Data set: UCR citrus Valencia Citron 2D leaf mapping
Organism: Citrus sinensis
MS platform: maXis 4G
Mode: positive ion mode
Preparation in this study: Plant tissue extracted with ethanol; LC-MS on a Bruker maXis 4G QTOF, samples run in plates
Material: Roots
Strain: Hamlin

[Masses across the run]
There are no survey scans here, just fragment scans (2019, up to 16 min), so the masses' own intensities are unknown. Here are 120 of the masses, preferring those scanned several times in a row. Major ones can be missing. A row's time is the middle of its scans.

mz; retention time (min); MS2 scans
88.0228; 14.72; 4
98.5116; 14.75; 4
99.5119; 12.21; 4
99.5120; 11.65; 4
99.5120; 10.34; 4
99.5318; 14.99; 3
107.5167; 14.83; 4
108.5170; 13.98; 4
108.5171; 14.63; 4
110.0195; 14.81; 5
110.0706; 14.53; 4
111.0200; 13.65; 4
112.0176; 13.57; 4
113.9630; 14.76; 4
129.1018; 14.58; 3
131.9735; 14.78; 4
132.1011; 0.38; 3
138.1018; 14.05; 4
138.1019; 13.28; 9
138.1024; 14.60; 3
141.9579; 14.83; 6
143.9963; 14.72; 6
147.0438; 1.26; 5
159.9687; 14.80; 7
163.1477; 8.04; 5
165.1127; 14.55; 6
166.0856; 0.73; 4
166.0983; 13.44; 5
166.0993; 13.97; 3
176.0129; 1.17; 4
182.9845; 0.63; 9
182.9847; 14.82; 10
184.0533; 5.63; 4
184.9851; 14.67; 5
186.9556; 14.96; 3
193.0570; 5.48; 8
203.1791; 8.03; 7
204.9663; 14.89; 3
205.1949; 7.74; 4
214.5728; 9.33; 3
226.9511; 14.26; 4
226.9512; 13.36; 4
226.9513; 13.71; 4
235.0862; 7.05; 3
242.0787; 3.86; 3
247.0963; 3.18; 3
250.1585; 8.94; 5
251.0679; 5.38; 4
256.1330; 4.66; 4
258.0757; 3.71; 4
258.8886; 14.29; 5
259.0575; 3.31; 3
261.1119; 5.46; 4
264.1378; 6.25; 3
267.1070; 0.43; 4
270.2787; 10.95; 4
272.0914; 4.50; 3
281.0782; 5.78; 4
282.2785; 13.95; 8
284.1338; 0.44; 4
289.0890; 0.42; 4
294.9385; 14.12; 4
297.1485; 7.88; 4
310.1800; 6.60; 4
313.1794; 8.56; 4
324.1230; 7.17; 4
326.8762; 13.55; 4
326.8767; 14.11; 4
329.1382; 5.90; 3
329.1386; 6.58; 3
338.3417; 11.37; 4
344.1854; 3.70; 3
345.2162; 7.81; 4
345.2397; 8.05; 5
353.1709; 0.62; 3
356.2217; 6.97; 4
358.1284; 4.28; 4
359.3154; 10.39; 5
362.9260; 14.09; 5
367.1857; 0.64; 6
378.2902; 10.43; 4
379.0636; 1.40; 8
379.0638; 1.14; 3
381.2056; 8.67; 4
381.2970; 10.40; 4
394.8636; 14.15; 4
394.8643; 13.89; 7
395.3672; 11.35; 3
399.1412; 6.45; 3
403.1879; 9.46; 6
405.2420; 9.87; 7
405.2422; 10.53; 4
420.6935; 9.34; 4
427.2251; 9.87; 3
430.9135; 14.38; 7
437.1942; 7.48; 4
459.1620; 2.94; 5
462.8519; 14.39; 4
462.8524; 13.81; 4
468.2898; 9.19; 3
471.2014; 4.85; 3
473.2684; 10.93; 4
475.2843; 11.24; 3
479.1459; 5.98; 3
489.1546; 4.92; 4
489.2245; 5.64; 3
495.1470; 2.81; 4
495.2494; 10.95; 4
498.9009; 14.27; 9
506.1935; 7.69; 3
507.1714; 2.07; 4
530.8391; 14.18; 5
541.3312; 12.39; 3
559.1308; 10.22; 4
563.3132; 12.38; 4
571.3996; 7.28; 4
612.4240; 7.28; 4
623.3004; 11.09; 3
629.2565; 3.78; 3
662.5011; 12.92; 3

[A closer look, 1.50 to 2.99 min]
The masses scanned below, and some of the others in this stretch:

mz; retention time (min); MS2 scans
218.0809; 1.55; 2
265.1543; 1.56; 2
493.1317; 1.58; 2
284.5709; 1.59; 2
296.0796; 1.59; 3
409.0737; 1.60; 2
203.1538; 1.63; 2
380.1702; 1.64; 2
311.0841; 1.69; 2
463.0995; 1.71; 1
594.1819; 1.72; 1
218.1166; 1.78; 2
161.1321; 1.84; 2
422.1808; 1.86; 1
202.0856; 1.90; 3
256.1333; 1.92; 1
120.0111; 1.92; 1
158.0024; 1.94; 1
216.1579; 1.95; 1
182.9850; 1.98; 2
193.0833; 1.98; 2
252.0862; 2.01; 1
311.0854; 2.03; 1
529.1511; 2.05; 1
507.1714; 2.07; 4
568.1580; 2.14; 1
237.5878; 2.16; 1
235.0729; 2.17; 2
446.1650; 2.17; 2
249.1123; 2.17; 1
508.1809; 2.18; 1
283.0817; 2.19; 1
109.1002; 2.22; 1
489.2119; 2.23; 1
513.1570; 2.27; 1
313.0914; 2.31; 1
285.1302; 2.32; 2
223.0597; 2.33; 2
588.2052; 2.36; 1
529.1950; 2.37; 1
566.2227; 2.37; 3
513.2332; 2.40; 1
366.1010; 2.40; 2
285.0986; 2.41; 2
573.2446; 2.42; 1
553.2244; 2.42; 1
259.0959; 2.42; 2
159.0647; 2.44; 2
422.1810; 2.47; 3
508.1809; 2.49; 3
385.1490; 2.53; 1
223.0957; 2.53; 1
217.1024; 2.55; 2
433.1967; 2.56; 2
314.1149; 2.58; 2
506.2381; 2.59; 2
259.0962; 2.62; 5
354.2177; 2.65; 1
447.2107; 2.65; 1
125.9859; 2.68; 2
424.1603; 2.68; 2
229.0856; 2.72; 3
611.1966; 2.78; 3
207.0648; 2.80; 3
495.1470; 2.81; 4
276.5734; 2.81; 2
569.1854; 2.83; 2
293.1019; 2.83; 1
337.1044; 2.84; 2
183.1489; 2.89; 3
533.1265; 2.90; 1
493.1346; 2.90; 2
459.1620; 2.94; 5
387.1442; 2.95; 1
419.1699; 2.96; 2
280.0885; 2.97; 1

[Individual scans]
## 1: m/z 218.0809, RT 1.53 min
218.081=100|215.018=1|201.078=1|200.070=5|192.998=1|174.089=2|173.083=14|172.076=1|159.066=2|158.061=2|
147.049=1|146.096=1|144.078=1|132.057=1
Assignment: The ion is C12H12NO3+. Estimated probability 1.00.
Peaks:
146.096 C10H12N+
158.061 C10H8NO+
172.076 C11H10NO+
200.070 C12H10NO2+
218.081 C12H12NO3+ precursor

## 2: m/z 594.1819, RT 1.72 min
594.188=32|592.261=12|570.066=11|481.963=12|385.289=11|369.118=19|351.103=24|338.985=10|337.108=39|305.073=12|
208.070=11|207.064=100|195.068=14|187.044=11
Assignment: Best ion formula, uncertain: C27H32NO14+. Estimated probability 0.59.
Peaks:
187.044 C4H11O8+
207.064 C11H11O4+
337.108 C20H17O5+
338.985 C9H7O14+
351.103 C24H15O3+
369.118 C17H21O9+

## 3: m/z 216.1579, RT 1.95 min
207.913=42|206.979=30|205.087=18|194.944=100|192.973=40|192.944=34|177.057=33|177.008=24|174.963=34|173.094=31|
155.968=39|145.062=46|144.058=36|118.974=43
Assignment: Best ion formula, uncertain: C11H22NO3+. This scan alone may not settle the call. Much of the strong signal is not assigned to this ion.

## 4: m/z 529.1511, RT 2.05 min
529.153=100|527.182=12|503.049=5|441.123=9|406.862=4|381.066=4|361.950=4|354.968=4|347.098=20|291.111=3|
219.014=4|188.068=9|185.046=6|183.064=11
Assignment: Best ion formula, uncertain: C21H30NaO14+. Estimated probability 0.58.
Peaks:
185.046 C8H9O5+
219.014 C7H7O8+
529.153 C21H30NaO14+ precursor

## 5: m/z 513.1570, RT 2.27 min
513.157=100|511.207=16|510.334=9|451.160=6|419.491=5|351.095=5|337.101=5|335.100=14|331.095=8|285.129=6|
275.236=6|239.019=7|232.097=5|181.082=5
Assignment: The ion is C21H30NaO13+. Another ion of the same compound would help confirm this.

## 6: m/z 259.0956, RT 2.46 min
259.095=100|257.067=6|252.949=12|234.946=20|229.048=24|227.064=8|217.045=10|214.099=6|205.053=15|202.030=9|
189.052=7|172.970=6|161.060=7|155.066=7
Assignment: Best ion formula, uncertain: C15H15O4+. May be an in-source fragment.

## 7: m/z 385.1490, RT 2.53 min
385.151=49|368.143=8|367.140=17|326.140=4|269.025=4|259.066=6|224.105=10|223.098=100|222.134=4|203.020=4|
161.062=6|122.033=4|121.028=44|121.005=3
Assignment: The ion is C18H25O9+. Estimated probability 0.99.
Peaks:
121.028 C7H5O2+
223.098 C12H15O4+
367.140 C18H23O8+
385.151 C18H25O9+ precursor

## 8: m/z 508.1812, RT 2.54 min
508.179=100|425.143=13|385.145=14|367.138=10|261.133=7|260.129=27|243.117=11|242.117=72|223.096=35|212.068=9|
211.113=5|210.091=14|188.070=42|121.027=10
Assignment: Likely formula C24H29NO11 ([M+H]+, ion C24H30NO11+). This scan alone may not settle the call. Estimated probability 0.86.
Peaks:
121.027 C7H5O2+
188.070 C11H10NO2+
210.091 C14H12NO+
211.113 C15H15O+
223.096 C12H15O4+
242.117 C15H16NO2+
260.129 C15H18NO3+
367.138 C18H23O8+
385.145 C18H25O9+
425.143 C20H25O10+
508.179 C24H30NO11+ precursor

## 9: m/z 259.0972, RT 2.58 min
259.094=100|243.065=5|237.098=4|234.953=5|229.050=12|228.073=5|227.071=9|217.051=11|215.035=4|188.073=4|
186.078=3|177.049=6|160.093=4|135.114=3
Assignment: Best ion formula, uncertain: C15H15O4+.

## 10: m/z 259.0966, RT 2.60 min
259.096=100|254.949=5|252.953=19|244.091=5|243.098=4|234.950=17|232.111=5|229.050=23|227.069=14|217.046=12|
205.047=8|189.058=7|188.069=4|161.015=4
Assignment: The ion is C15H15O4+.

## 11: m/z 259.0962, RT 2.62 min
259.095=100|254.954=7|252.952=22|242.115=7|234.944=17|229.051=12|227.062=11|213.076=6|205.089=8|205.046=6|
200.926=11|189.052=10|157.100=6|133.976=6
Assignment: Best ion formula, uncertain: C15H15O4+.

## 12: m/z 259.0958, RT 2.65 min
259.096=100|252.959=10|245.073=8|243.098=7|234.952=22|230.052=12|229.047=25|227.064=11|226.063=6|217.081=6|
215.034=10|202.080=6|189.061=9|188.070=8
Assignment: Best ion formula, uncertain: C15H15O4+.

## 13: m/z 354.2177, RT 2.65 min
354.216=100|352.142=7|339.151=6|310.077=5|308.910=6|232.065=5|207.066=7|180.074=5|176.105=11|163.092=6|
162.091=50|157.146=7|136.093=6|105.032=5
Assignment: Likely formula C21H27N3O2 ([M+H]+, ion C21H28N3O2+). Estimated probability 0.90.
Peaks:
105.032 C7H5O+
162.091 C10H12NO+
354.216 C21H28N3O2+ precursor
Ranked candidates for C21H27N3O2 [M+H]+:
N-[4-(3-benzamidopropylamino)butyl]benzamide, O=C(NCCCCNCCCNC(=O)c1ccccc1)c1ccccc1 (0.38)
N-[4-[3-aminopropyl(benzoyl)amino]butyl]benzamide, NCCCN(CCCCNC(=O)c1ccccc1)C(=O)c1ccccc1 (0.22)
other (0.40)

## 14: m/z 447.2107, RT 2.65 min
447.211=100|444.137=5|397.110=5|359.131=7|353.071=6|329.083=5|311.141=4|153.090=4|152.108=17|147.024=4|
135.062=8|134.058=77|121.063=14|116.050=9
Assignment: Likely formula C23H30N2O7 ([M+H]+, ion C23H31N2O7+). This scan alone may not settle the call. Estimated probability 0.91.
Peaks:
116.050 C8H6N+
121.063 C8H9O+
152.108 C9H14NO+
153.090 C9H13O2+
311.141 C18H19N2O3+
447.211 C23H31N2O7+ precursor
Ranked candidates for C23H30N2O7 [M+H]+:
CNCCc1ccc(OC2OC(COC(=O)c3ccccc3NC)C(O)C(O)C2O)cc1 (in silico) (0.16)
other (0.84)

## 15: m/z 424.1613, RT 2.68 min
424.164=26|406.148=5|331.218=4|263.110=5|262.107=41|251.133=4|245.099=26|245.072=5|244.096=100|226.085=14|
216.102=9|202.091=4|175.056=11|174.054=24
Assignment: Likely formula C20H25NO9 ([M+H]+, ion C20H26NO9+). Estimated probability 0.89.
Peaks:
174.054 C10H8NO2+
216.102 C13H14NO2+
226.085 C14H12NO2+
244.096 C14H14NO3+
262.107 C14H16NO4+
406.148 C20H24NO8+
424.164 C20H26NO9+ precursor

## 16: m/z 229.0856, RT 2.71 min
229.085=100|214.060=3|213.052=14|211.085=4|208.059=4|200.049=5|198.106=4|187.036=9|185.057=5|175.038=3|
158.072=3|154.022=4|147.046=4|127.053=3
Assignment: Best ion formula, uncertain: C14H13O3+.

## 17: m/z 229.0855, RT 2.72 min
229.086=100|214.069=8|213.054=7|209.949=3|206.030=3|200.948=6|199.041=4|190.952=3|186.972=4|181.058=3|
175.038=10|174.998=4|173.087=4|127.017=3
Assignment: Best ion formula, uncertain: C14H13O3+.

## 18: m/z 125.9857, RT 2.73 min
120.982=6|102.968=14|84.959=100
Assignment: Reads as calcium adduct ion (CaC3H4NO2+). Estimated probability 0.89.

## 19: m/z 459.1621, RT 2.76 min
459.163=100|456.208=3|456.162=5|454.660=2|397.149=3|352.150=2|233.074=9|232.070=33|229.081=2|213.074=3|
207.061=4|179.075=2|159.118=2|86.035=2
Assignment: Best ion formula, uncertain: C22H28NaO9+. Estimated probability 0.58.
Peaks:
207.061 C9H12NaO4+
229.081 C12H14NaO3+
459.163 C22H28NaO9+ precursor

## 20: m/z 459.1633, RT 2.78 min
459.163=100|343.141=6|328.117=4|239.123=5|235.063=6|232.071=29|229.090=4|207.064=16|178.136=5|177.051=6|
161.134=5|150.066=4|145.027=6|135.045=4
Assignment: Best ion formula, uncertain: C22H28NaO9+. This scan alone may not settle the call. Estimated probability 0.75.
Peaks:
135.045 C8H7O2+
177.051 C8H10NaO3+
229.090 C7H17O8+
343.141 C16H23O8+
459.163 C22H28NaO9+ precursor

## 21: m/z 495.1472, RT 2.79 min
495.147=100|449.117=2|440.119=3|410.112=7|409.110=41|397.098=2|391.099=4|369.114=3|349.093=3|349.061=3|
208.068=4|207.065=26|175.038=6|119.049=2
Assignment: [M+Na]+ of C21H28O12; probably COc1cc(C=CC(=O)OCC2OC(OC(C)(C)C(=O)O)C(O)C(O)C2O)cc(OC)c1O or a near isomer. Estimated probability 0.72.
Peaks:
119.049 C8H7O+
175.038 C10H7O3+
207.065 C11H11O4+
349.093 C17H17O8+
369.114 C15H22NaO9+

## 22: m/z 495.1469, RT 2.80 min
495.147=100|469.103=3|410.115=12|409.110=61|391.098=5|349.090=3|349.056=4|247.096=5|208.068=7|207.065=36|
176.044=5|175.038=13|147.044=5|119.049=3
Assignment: [M+Na]+ of C21H28O12; probably COc1cc(C=CC(=O)OCC2OC(OC(C)(C)C(=O)O)C(O)C(O)C2O)cc(OC)c1O or a near isomer. Estimated probability 0.72.
Peaks:
119.049 C8H7O+
147.044 C9H7O2+
207.065 C11H11O4+
349.090 C15H18NaO8+
391.098 C17H20NaO9+
495.147 C21H28NaO12+ precursor

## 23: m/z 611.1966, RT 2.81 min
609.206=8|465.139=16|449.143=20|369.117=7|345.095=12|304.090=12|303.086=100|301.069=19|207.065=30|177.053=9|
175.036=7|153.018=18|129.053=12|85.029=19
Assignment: [M+H]+ of C28H34O15; a weak lead is Hesperidin, COc1ccc(C2CC(=O)c3c(O)cc(OC4OC(COC5OC(C)C(O)C(O)C5O)C(O)C(O)C4O)cc3O2)cc1O or something close to it. Estimated probability 0.63.
Peaks:
85.029 C4H5O2+
153.018 C7H5O4+
177.053 C10H9O3+
207.065 C11H11O4+
301.069 C16H13O6+
303.086 C16H15O6+
345.095 C18H17O7+
369.117 C17H21O9+
449.143 C22H25O10+
465.139 C22H25O11+

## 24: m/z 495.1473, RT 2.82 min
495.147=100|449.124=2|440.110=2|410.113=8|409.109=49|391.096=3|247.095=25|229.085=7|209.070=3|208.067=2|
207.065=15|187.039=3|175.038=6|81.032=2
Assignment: [M+Na]+ of C21H28O12; probably COc1cc(C=CC(=O)OCC2OC(OC(C)(C)C(=O)O)C(O)C(O)C2O)cc(OC)c1O or a near isomer. Estimated probability 0.71.
Peaks:
187.039 C11H7O3+
207.065 C11H11O4+
495.147 C21H28NaO12+ precursor

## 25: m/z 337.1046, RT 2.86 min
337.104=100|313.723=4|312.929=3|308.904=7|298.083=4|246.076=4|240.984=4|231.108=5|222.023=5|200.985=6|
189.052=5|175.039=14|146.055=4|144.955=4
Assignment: Best ion formula, uncertain: C18H18NaO5+. This scan alone may not settle the call.

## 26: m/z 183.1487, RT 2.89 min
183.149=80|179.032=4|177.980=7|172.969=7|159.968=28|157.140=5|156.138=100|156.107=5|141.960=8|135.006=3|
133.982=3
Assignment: Likely formula C10H18N2O ([M+H]+, ion C10H19N2O+). This scan alone may not settle the call. Estimated probability 0.86.
Peaks:
156.138 C9H18NO+
183.149 C10H19N2O+ precursor

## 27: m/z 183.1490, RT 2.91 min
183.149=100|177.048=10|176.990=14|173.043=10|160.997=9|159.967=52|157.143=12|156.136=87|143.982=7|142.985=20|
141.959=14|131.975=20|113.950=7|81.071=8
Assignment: The ion is C10H19N2O+. This scan alone may not settle the call. Much of the strong signal is not assigned to this ion.

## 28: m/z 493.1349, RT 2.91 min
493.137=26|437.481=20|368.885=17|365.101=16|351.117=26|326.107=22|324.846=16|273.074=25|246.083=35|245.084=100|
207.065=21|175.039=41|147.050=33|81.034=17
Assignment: Best ion formula, uncertain: C23H25O12+. This scan alone may not settle the call. Much of the strong signal is not assigned to this ion.

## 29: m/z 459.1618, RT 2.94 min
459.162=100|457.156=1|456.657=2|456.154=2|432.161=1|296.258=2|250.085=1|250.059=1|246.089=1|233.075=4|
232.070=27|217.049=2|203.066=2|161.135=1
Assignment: Best ion formula, uncertain: C22H28NaO9+. This scan alone may not settle the call. Estimated probability 0.82.
Peaks:
217.049 C12H9O4+
459.162 C22H28NaO9+ precursor

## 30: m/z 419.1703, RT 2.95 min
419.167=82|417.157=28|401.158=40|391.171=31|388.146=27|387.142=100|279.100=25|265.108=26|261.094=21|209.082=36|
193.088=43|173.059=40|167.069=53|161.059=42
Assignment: Likely formula C22H26O8 ([M+H]+, ion C22H27O8+). Estimated probability 0.80.
Peaks:
161.059 C10H9O2+
167.069 C9H11O3+
173.059 C11H9O2+
209.082 C11H13O4+
265.108 C14H17O5+
387.142 C21H23O7+
401.158 C22H25O7+
419.167 C22H27O8+ precursor
Ranked candidates for C22H26O8 [M+H]+:
syringaresinol, COc1cc(C2OCC3C(c4cc(OC)c(O)c(OC)c4)OCC23)cc(OC)c1O (0.34)
COC(=O)C1=CCCC2C13CCC(C)C21CC(C2=CC(OC)OC2=O)OC1OC3=O (0.03)
other (0.63)

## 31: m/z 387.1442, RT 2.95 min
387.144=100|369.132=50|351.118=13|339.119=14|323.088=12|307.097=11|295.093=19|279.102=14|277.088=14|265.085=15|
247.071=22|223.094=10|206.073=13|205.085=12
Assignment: Best ion formula, uncertain: C21H23O7+.

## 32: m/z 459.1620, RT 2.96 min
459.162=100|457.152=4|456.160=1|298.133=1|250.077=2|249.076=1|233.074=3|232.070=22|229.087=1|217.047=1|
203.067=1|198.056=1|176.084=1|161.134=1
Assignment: Best ion formula, uncertain: C22H28NaO9+. This scan alone may not settle the call. Estimated probability 0.82.
Peaks:
203.067 C10H12NaO3+
229.087 C14H13O3+
249.076 C13H13O5+
459.162 C22H28NaO9+ precursor

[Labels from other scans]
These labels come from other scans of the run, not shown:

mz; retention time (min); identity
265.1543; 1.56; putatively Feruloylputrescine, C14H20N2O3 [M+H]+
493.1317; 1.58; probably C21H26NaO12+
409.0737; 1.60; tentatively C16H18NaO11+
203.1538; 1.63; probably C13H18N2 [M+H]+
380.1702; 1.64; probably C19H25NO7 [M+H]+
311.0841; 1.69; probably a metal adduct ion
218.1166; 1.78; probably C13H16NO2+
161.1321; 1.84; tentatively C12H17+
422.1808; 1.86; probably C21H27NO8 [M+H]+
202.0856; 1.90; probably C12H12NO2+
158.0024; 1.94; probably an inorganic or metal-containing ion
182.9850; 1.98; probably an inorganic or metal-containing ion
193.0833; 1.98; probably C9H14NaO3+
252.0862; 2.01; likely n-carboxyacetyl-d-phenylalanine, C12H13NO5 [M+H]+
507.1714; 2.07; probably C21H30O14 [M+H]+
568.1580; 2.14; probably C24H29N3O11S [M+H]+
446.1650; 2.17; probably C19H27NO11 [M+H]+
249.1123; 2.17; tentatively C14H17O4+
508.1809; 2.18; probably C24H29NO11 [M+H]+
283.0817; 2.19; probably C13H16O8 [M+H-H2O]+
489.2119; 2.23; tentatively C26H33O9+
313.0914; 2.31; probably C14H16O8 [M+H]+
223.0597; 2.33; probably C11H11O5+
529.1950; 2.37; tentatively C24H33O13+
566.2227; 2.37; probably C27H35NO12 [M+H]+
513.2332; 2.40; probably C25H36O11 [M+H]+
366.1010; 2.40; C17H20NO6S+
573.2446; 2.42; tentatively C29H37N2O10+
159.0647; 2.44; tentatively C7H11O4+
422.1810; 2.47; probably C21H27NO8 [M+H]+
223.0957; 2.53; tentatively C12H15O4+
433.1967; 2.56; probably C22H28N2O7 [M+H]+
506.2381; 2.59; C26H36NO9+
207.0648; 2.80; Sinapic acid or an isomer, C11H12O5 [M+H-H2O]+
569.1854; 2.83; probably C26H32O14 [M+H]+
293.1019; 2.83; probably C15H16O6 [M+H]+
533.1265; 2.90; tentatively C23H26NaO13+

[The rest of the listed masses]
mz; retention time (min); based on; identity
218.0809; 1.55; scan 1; C12H12NO3+
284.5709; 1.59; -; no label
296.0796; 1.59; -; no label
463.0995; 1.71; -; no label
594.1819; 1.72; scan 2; tentatively C27H32NO14+
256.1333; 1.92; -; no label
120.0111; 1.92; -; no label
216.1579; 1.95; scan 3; tentatively C11H22NO3+ (the spectrum may be mixed)
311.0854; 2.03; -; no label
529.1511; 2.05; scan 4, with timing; probably [M+Na]+ of the molecule that gives 507.1714 (C21H30O14)
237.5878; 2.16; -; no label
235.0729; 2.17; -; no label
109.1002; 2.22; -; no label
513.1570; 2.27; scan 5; probably C21H30NaO13+
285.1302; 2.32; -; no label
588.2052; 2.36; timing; probably [M+Na]+ of the molecule that gives 566.2227 (C27H35NO12)
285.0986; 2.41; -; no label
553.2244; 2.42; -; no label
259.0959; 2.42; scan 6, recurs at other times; tentatively C15H15O4+ (perhaps background, or a peak's tail)
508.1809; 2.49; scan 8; probably C24H29NO11 [M+H]+
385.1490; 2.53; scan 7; C18H25O9+
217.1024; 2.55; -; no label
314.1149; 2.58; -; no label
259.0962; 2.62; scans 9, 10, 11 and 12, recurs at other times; tentatively C15H15O4+ (perhaps background, or a peak's tail)
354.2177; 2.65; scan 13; probably C21H27N3O2 [M+H]+
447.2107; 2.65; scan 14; probably C23H30N2O7 [M+H]+
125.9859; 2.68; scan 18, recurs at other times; probably a calcium adduct ion (perhaps background, or a peak's tail)
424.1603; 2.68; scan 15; probably C20H25NO9 [M+H]+
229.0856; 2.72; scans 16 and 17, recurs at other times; tentatively C14H13O3+ (perhaps background, or a peak's tail)
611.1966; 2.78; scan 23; tentatively Hesperidin or an isomer, C28H34O15 [M+H]+
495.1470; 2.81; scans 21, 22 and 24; likely COc1cc(C=CC(=O)OCC2OC(OC(C)(C)C(=O)O)C(O)C(O)C2O)cc(OC)c1O or an isomer, C21H28O12 [M+Na]+
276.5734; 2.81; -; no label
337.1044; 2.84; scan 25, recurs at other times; tentatively C18H18NaO5+ (perhaps background, or a peak's tail)
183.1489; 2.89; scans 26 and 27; probably C10H18N2O [M+H]+
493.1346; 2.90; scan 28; tentatively C23H25O12+ (the spectrum may be mixed)
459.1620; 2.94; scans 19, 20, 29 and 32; tentatively C22H28NaO9+
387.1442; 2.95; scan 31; tentatively C21H23O7+
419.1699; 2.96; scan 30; probably C22H26O8 [M+H]+
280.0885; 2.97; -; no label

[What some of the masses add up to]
- At 2.07 min, 2 masses probably come from one molecule, C21H30O14: 507.1714 [M+H]+ and 529.1511 [M+Na]+.
- At 2.37 min, 2 masses probably come from one molecule, C27H35NO12: 566.2227 [M+H]+ and 588.2052 [M+Na]+.